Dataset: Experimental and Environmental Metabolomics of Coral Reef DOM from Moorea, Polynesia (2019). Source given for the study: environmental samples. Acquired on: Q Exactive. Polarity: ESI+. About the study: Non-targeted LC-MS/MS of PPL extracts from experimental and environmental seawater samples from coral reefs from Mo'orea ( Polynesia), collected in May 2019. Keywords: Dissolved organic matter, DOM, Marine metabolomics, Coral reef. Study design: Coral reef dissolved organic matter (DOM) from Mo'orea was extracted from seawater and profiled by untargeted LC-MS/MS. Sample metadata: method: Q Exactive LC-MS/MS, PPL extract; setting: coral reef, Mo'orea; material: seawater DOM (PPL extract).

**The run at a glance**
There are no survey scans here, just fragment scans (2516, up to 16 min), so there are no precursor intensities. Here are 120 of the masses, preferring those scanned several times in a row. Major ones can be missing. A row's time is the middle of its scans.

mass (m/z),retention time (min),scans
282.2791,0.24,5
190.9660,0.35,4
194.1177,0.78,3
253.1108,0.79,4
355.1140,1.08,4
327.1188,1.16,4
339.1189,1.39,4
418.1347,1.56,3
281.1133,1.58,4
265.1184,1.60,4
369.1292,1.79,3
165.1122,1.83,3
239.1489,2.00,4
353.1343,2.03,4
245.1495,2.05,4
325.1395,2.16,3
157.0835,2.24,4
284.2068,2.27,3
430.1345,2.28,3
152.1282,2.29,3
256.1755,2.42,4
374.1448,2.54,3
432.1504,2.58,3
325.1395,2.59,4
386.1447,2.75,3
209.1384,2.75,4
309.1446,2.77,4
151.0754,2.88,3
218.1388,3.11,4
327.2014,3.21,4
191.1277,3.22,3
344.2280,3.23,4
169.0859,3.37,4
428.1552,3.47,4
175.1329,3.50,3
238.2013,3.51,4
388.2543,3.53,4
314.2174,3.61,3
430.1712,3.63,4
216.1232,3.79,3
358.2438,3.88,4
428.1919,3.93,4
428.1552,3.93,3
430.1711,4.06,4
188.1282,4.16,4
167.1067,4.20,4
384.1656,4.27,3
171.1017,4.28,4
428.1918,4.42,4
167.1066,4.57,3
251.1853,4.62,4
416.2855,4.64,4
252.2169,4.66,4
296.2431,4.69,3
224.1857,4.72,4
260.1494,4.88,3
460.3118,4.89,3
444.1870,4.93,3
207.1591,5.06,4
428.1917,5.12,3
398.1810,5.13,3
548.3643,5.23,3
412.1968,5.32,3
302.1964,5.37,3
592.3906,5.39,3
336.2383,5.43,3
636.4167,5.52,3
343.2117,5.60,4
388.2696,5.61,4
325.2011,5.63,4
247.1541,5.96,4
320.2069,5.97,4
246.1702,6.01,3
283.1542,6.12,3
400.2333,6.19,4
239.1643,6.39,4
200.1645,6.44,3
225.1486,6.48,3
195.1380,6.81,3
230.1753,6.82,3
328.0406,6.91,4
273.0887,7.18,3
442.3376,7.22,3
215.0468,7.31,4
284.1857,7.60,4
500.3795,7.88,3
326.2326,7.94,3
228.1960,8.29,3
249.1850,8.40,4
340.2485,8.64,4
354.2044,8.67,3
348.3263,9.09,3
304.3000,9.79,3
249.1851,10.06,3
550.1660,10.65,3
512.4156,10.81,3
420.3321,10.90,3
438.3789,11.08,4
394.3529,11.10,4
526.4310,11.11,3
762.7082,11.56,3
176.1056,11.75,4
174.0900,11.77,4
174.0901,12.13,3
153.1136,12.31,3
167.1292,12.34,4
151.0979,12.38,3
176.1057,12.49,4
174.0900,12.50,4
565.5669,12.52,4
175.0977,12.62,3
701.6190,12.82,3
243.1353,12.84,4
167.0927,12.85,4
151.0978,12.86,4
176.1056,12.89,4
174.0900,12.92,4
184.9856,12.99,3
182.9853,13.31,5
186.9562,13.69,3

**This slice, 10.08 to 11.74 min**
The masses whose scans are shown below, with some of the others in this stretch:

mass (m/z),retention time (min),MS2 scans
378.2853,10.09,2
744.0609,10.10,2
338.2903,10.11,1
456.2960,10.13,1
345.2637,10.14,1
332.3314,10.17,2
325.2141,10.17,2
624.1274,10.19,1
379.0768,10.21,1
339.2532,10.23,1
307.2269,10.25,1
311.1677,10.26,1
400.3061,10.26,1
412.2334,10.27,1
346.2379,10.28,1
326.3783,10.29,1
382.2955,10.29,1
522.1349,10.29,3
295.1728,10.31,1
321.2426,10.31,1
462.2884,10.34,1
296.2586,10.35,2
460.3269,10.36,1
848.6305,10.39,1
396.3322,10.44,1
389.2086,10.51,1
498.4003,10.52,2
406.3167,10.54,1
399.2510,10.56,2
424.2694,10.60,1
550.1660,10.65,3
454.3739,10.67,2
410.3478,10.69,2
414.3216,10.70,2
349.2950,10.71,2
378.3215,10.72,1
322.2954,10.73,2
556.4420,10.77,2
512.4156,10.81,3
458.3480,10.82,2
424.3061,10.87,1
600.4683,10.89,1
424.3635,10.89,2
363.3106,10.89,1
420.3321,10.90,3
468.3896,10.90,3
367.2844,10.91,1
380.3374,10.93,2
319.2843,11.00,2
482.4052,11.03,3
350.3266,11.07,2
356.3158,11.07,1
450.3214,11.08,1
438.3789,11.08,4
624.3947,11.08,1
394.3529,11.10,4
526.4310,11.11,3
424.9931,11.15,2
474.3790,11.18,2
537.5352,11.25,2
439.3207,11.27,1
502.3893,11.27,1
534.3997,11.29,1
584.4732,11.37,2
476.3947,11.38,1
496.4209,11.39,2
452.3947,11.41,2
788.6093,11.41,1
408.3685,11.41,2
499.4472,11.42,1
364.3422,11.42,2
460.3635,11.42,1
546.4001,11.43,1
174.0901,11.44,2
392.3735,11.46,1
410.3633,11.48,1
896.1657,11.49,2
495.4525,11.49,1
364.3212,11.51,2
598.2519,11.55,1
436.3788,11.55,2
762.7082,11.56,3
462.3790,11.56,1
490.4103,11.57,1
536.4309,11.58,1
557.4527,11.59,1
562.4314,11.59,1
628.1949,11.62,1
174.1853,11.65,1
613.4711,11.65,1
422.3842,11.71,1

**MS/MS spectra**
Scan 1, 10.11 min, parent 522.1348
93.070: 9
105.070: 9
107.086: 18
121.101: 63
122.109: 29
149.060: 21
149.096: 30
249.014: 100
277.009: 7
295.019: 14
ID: Small ions: 149.096 C10H13O+, 121.101 C9H13+, 107.086 C8H11+, 105.070 C8H9+, 93.070 C7H9+.

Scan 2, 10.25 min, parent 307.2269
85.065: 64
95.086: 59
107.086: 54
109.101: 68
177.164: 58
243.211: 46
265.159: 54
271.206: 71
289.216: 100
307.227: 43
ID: Fragment formulas: 289.216 C19H29O2+, 271.206 C19H27O+, 109.101 C8H13+. Composition C19H31O3+; not identified further. Confidence 1.00.

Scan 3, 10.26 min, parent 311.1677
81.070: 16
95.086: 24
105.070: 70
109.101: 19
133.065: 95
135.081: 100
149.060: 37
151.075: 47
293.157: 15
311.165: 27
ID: Assigned ions: 151.075 C9H11O2+, 135.081 C9H11O+, 133.065 C9H9O+, 105.070 C8H9+. Level 4: C17H27O3S+.

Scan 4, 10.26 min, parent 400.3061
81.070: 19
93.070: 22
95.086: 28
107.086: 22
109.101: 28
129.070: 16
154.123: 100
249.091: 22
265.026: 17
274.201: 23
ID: Composition C22H42NO5+; not identified further. Another ion of the same compound would help confirm this. Confidence 0.93.

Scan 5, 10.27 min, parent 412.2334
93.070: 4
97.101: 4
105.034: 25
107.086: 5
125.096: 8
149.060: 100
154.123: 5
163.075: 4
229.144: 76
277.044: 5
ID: Fragments: 229.144 C12H21O4+, 149.060 C9H9O2+, 105.034 C7H5O+. C21H34NO7+; most likely C21H30O7 as [M+NH4]+. No structure assigned. Confidence 0.94. Class: Benzene and substituted derivatives.
Structure candidates for C21H30O7 [M+NH4]+, most likely first:
O=C(O)CCCCCCCCC(=O)OCCOCCOC(=O)c1ccccc1 (in silico): 0.12
something else: 0.88

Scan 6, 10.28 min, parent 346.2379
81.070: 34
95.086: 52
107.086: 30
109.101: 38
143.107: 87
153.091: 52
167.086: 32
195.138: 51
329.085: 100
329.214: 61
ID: Assigned product ions: 195.138 C12H19O2+, 153.091 C9H13O2+, 143.107 C8H15O2+, 95.086 C7H11+. Best ion formula, uncertain: C21H32NO3+. Confidence 0.81.

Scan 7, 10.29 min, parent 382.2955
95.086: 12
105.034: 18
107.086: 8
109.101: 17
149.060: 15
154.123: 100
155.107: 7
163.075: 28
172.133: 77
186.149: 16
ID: Fragment formulas: 172.133 C9H18NO2+, 154.123 C9H16NO+. Composition C22H40NO4+; not identified further. Confidence 0.99.

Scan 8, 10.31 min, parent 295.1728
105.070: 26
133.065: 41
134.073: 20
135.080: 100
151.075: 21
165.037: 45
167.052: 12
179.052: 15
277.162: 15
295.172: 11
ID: Peaks explained: 165.037 C9H9OS+, 135.080 C9H11O+. Best ion formula, uncertain: C17H27O2S+. Confidence 0.79.

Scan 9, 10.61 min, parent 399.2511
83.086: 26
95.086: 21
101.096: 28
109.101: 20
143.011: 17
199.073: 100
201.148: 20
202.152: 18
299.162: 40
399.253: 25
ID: Fragments: 299.162 C12H28O6P+, 199.073 C6H16O5P+, 101.096 C6H13O+, 83.086 C6H11+. Likely Tri(butoxyethyl)phosphate, CCCCOCCOP(=O)(OCCOCCCC)OCCOCCCC (C18H39O7P, [M+H]+). Confidence 0.78.
Structure candidates for C18H39O7P [M+H]+, most likely first:
Tri(butoxyethyl)phosphate, CCCCOCCOP(=O)(OCCOCCCC)OCCOCCCC: 0.78
something else: 0.22

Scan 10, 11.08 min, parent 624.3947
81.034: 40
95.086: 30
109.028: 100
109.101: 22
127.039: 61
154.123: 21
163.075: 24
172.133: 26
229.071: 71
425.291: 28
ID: Peaks explained: 229.071 C10H13O6+, 127.039 C6H7O3+, 109.028 C6H5O2+. Composition C30H58NO12+; not identified further. Confidence 1.00. Class: Saccharolipids.

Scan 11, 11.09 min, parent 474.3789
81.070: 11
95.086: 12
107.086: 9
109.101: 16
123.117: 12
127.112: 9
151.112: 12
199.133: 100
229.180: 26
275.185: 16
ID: Fragments: 275.185 C14H27O5+, 229.180 C13H25O3+, 199.133 C11H19O3+, 109.101 C8H13+. Best ion formula, uncertain: C26H52NO6+. Confidence 0.85.

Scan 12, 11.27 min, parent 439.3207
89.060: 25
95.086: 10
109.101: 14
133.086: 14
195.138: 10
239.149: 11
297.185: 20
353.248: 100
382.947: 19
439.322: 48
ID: Fragment formulas: 353.248 C24H33O2+, 297.185 C20H25O2+, 109.101 C8H13+, 95.086 C7H11+. Best ion formula, uncertain: C29H43O3+. Confidence 0.65.

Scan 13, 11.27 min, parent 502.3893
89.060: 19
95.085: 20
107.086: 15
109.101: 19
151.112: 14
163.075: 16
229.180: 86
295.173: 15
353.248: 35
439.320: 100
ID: C31H52NO4+; most likely C31H48O4 as [M+NH4]+. No structure assigned. A better scan would help confirm this. Confidence 0.75.

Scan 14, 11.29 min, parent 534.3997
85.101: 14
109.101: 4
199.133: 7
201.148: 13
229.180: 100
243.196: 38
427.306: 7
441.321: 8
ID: Assigned product ions: 243.196 C14H27O3+, 229.180 C13H25O3+, 201.148 C11H21O3+, 85.101 C6H13+. Best ion formula, uncertain: C28H56NO8+. Confidence 0.72.

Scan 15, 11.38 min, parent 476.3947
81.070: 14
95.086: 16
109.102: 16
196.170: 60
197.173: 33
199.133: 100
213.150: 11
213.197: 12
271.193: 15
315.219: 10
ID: Best ion formula, uncertain: C26H54NO6+. Confidence 0.56.

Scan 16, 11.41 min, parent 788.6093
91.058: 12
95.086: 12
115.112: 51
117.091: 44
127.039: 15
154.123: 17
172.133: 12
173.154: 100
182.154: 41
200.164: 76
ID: Best ion formula, uncertain: C40H86NO13+. Confidence 0.89. Class: Organooxygen compounds. A better scan would help confirm this.

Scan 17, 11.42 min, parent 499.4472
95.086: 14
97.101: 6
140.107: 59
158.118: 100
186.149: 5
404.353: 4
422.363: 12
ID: Best ion formula, uncertain: C29H59N2O4+. Confidence 0.85. Class: Fatty Acyls.

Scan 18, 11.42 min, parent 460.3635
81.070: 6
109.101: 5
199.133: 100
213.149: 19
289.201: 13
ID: Assigned ions: 213.149 C12H21O3+, 199.133 C11H19O3+. Best ion formula, uncertain: C25H50NO6+. Confidence 0.63.

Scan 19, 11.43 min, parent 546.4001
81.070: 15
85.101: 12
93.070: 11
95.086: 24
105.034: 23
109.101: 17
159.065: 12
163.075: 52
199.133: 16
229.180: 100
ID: Assigned ions: 229.180 C13H25O3+, 163.075 C10H11O2+, 105.034 C7H5O+, 95.086 C7H11+. Best ion formula, uncertain: C29H56NO8+.

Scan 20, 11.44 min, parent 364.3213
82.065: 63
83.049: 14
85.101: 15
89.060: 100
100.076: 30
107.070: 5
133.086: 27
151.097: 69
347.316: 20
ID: Composition C23H42NO2+; not identified further. A better scan would help confirm this. Confidence 0.97.

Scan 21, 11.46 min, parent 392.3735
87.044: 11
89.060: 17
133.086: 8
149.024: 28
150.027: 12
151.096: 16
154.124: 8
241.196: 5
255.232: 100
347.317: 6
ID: Composition C22H50NO4+; not identified further. A better scan would help confirm this. Much of the strong signal is not assigned to this ion.

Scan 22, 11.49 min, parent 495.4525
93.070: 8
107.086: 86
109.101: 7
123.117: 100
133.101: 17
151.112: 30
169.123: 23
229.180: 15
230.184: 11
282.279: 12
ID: Best ion formula, uncertain: C30H59N2O3+. Another ion of the same compound would help confirm this. Confidence 0.55.

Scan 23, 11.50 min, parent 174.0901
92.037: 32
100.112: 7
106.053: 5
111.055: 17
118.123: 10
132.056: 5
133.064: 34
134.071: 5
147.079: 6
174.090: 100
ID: Neutral losses: HCN to 147.079. Small ions: 134.071 C7H8N3+, 132.056 C7H6N3+, 100.112 C6H14N+.

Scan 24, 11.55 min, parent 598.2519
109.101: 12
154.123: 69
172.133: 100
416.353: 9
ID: Small ions: 172.133 C9H18NO2+, 154.123 C9H16NO+, 109.101 C8H13+.

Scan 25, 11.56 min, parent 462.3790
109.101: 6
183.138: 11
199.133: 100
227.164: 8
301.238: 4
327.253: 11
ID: Best ion formula, uncertain: C25H52NO6+. Confidence 0.59.

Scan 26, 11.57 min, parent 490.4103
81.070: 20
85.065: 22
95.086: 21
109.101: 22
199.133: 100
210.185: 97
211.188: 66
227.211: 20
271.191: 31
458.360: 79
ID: Best ion formula, uncertain: C27H56NO6+. Another ion of the same compound would help confirm this. Confidence 0.70.

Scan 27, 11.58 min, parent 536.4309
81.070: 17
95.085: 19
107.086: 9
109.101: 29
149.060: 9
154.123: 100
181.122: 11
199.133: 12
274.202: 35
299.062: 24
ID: Assigned product ions: 274.202 C14H28NO4+, 154.123 C9H16NO+. C32H58NO5+; most likely C32H57NO5 as [M+H]+. No structure assigned. Confidence 0.82.

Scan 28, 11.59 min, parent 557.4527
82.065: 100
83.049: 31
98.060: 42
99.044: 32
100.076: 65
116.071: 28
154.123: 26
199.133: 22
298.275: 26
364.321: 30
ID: Fragments: 364.321 C23H42NO2+, 100.076 C5H10NO+, 99.044 C5H7O2+, 98.060 C5H8NO+, 83.049 C5H7O+, 82.065 C5H8N+. Best ion formula, uncertain: C31H61N2O6+. Confidence 0.75.

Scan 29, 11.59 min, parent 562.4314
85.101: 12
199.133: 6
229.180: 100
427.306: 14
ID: Fragments: 229.180 C13H25O3+, 85.101 C6H13+. C30H60NO8+; most likely C30H56O8 as [M+NH4]+. No structure assigned. Confidence 0.80.

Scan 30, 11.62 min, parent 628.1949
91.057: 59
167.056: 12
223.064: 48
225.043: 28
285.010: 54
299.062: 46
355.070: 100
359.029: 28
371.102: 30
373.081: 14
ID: Likely siloxane background ion. Confidence 0.95.

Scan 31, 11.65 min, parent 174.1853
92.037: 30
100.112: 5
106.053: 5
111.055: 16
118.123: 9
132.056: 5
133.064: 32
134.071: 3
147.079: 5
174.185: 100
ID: Neutral losses: C4H8 to 118.123. Assigned product ions: 118.123 C6H16NO+, 100.112 C6H14N+. Composition C10H24NO+; not identified further.

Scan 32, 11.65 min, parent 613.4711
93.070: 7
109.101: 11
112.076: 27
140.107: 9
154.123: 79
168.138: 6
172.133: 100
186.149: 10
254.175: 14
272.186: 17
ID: Small ions: 172.133 C9H18NO2+, 154.123 C9H16NO+, 140.107 C8H14NO+, 112.076 C6H10NO+, 109.101 C8H13+. Tentative formulas, best first: C34H66N2O5P+, score 0.11.

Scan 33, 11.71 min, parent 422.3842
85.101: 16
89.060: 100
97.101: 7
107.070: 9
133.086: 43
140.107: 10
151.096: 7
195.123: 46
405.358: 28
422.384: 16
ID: Neutral losses: NH3 to 405.358. Peaks explained: 405.358 C23H49O5+, 195.123 C8H19O5+. [M+NH4]+ of C23H48O5; a weak lead is 2-[2-[2-(2-pentadecoxyethoxy)ethoxy]ethoxy]ethanol, CCCCCCCCCCCCCCCOCCOCCOCCOCCO or something close to it. Confidence 0.56. Class: Organooxygen compounds.

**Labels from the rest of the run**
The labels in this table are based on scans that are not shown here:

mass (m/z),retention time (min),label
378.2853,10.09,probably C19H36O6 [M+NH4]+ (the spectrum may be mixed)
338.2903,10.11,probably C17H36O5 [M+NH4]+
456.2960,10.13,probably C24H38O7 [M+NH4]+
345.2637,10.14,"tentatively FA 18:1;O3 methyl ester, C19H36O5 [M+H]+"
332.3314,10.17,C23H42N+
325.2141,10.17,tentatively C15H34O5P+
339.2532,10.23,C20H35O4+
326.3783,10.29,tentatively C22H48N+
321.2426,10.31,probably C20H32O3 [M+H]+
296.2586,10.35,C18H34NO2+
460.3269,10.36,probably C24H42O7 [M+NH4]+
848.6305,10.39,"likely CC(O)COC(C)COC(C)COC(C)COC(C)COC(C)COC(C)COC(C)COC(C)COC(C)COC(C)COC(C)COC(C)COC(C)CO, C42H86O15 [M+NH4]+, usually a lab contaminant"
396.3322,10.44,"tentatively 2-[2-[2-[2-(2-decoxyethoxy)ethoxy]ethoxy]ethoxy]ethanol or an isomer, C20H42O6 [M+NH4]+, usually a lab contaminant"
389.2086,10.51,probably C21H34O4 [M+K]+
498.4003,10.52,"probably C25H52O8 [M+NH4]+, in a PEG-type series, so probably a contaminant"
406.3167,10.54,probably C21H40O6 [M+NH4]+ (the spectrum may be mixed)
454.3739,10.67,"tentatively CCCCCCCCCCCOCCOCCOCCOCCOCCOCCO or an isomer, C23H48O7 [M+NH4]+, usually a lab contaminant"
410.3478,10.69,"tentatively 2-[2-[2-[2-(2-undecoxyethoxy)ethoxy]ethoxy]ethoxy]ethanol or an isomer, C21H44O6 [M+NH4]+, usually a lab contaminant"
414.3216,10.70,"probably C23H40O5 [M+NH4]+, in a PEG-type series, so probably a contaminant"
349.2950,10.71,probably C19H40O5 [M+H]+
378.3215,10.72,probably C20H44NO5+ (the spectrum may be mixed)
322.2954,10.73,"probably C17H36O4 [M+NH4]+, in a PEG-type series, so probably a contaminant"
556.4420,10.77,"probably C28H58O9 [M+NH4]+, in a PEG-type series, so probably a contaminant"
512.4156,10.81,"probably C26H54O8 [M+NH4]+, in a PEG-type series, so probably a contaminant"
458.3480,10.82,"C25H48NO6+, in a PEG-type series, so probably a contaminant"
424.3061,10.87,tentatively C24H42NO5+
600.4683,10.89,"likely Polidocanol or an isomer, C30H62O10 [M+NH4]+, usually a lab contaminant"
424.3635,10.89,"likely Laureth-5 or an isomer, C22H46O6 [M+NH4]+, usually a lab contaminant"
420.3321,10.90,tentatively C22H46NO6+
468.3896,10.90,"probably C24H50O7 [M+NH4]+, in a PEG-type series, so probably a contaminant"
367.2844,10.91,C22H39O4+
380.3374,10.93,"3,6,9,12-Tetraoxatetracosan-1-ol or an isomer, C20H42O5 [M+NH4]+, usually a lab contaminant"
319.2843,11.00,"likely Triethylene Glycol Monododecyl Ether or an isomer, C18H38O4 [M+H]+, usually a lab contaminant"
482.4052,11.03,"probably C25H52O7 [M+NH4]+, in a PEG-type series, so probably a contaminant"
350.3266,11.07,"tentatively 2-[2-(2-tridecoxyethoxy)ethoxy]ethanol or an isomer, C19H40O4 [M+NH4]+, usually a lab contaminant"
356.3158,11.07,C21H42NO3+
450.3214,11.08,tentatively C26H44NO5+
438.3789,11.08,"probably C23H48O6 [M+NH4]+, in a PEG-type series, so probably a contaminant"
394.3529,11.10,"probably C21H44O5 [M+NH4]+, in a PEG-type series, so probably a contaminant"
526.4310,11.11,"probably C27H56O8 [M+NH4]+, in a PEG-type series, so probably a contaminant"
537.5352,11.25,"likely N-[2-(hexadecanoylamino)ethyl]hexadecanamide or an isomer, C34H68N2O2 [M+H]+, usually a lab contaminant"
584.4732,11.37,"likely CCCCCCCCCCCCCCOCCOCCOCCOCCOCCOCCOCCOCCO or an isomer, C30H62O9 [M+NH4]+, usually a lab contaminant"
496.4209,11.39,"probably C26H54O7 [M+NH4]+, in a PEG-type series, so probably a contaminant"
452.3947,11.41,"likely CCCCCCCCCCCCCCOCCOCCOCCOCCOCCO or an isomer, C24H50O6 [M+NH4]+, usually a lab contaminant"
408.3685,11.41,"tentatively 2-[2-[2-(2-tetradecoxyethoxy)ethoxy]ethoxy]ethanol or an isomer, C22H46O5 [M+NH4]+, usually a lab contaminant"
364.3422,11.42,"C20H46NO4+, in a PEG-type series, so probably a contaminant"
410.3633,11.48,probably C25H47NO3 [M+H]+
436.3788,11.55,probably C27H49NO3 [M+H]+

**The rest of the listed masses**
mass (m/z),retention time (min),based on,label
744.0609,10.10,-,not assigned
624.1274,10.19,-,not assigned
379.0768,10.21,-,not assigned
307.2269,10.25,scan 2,C19H31O3+
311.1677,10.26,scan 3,C17H27O3S+
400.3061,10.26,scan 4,"probably C22H42NO5+, in a PEG-type series, so probably a contaminant"
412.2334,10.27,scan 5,probably C21H30O7 [M+NH4]+
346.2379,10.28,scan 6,tentatively C21H32NO3+
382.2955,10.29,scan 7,C22H40NO4+
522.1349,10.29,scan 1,not assigned
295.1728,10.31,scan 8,tentatively C17H27O2S+
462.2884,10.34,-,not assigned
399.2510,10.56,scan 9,"likely Tri(butoxyethyl)phosphate, C18H39O7P [M+H]+, usually a lab contaminant"
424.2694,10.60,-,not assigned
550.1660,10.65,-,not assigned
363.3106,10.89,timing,"probably [M+H]+ of the molecule that gives 380.3374 (3,6,9,12-Tetraoxatetracosan-1-ol or an isomer), usually a lab contaminant"
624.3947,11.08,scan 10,C30H58NO12+
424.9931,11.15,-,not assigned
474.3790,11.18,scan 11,tentatively C26H52NO6+
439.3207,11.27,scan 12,tentatively C29H43O3+
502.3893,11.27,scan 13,probably C31H48O4 [M+NH4]+
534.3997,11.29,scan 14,tentatively C28H56NO8+
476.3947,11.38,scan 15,tentatively C26H54NO6+
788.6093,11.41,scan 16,tentatively C40H86NO13+
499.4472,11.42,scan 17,tentatively C29H59N2O4+
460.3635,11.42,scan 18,tentatively C25H50NO6+
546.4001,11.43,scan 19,tentatively C29H56NO8+
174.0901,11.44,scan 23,not assigned
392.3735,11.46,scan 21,probably C22H50NO4+ (the spectrum may be mixed)
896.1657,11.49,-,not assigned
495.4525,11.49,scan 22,tentatively C30H59N2O3+
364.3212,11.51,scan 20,probably C23H42NO2+
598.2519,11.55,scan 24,not assigned
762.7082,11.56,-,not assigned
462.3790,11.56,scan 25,tentatively C25H52NO6+
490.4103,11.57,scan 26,tentatively C27H56NO6+
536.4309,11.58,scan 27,probably C32H57NO5 [M+H]+
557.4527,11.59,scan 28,tentatively C31H61N2O6+
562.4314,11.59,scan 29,probably C30H56O8 [M+NH4]+
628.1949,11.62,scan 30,probably a siloxane background ion
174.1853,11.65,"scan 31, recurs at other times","probably C10H24NO+ (perhaps background, or a peak's tail)"
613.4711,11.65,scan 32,not assigned
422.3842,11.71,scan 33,"tentatively 2-[2-[2-(2-pentadecoxyethoxy)ethoxy]ethoxy]ethanol or an isomer, C23H48O5 [M+NH4]+, usually a lab contaminant"

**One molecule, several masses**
- At 10.93 min, 2 masses probably come from one molecule, 3,6,9,12-Tetraoxatetracosan-1-ol or an isomer (C20H42O5), usually a lab contaminant: 380.3374 [M+NH4]+ and 363.3106 [M+H]+.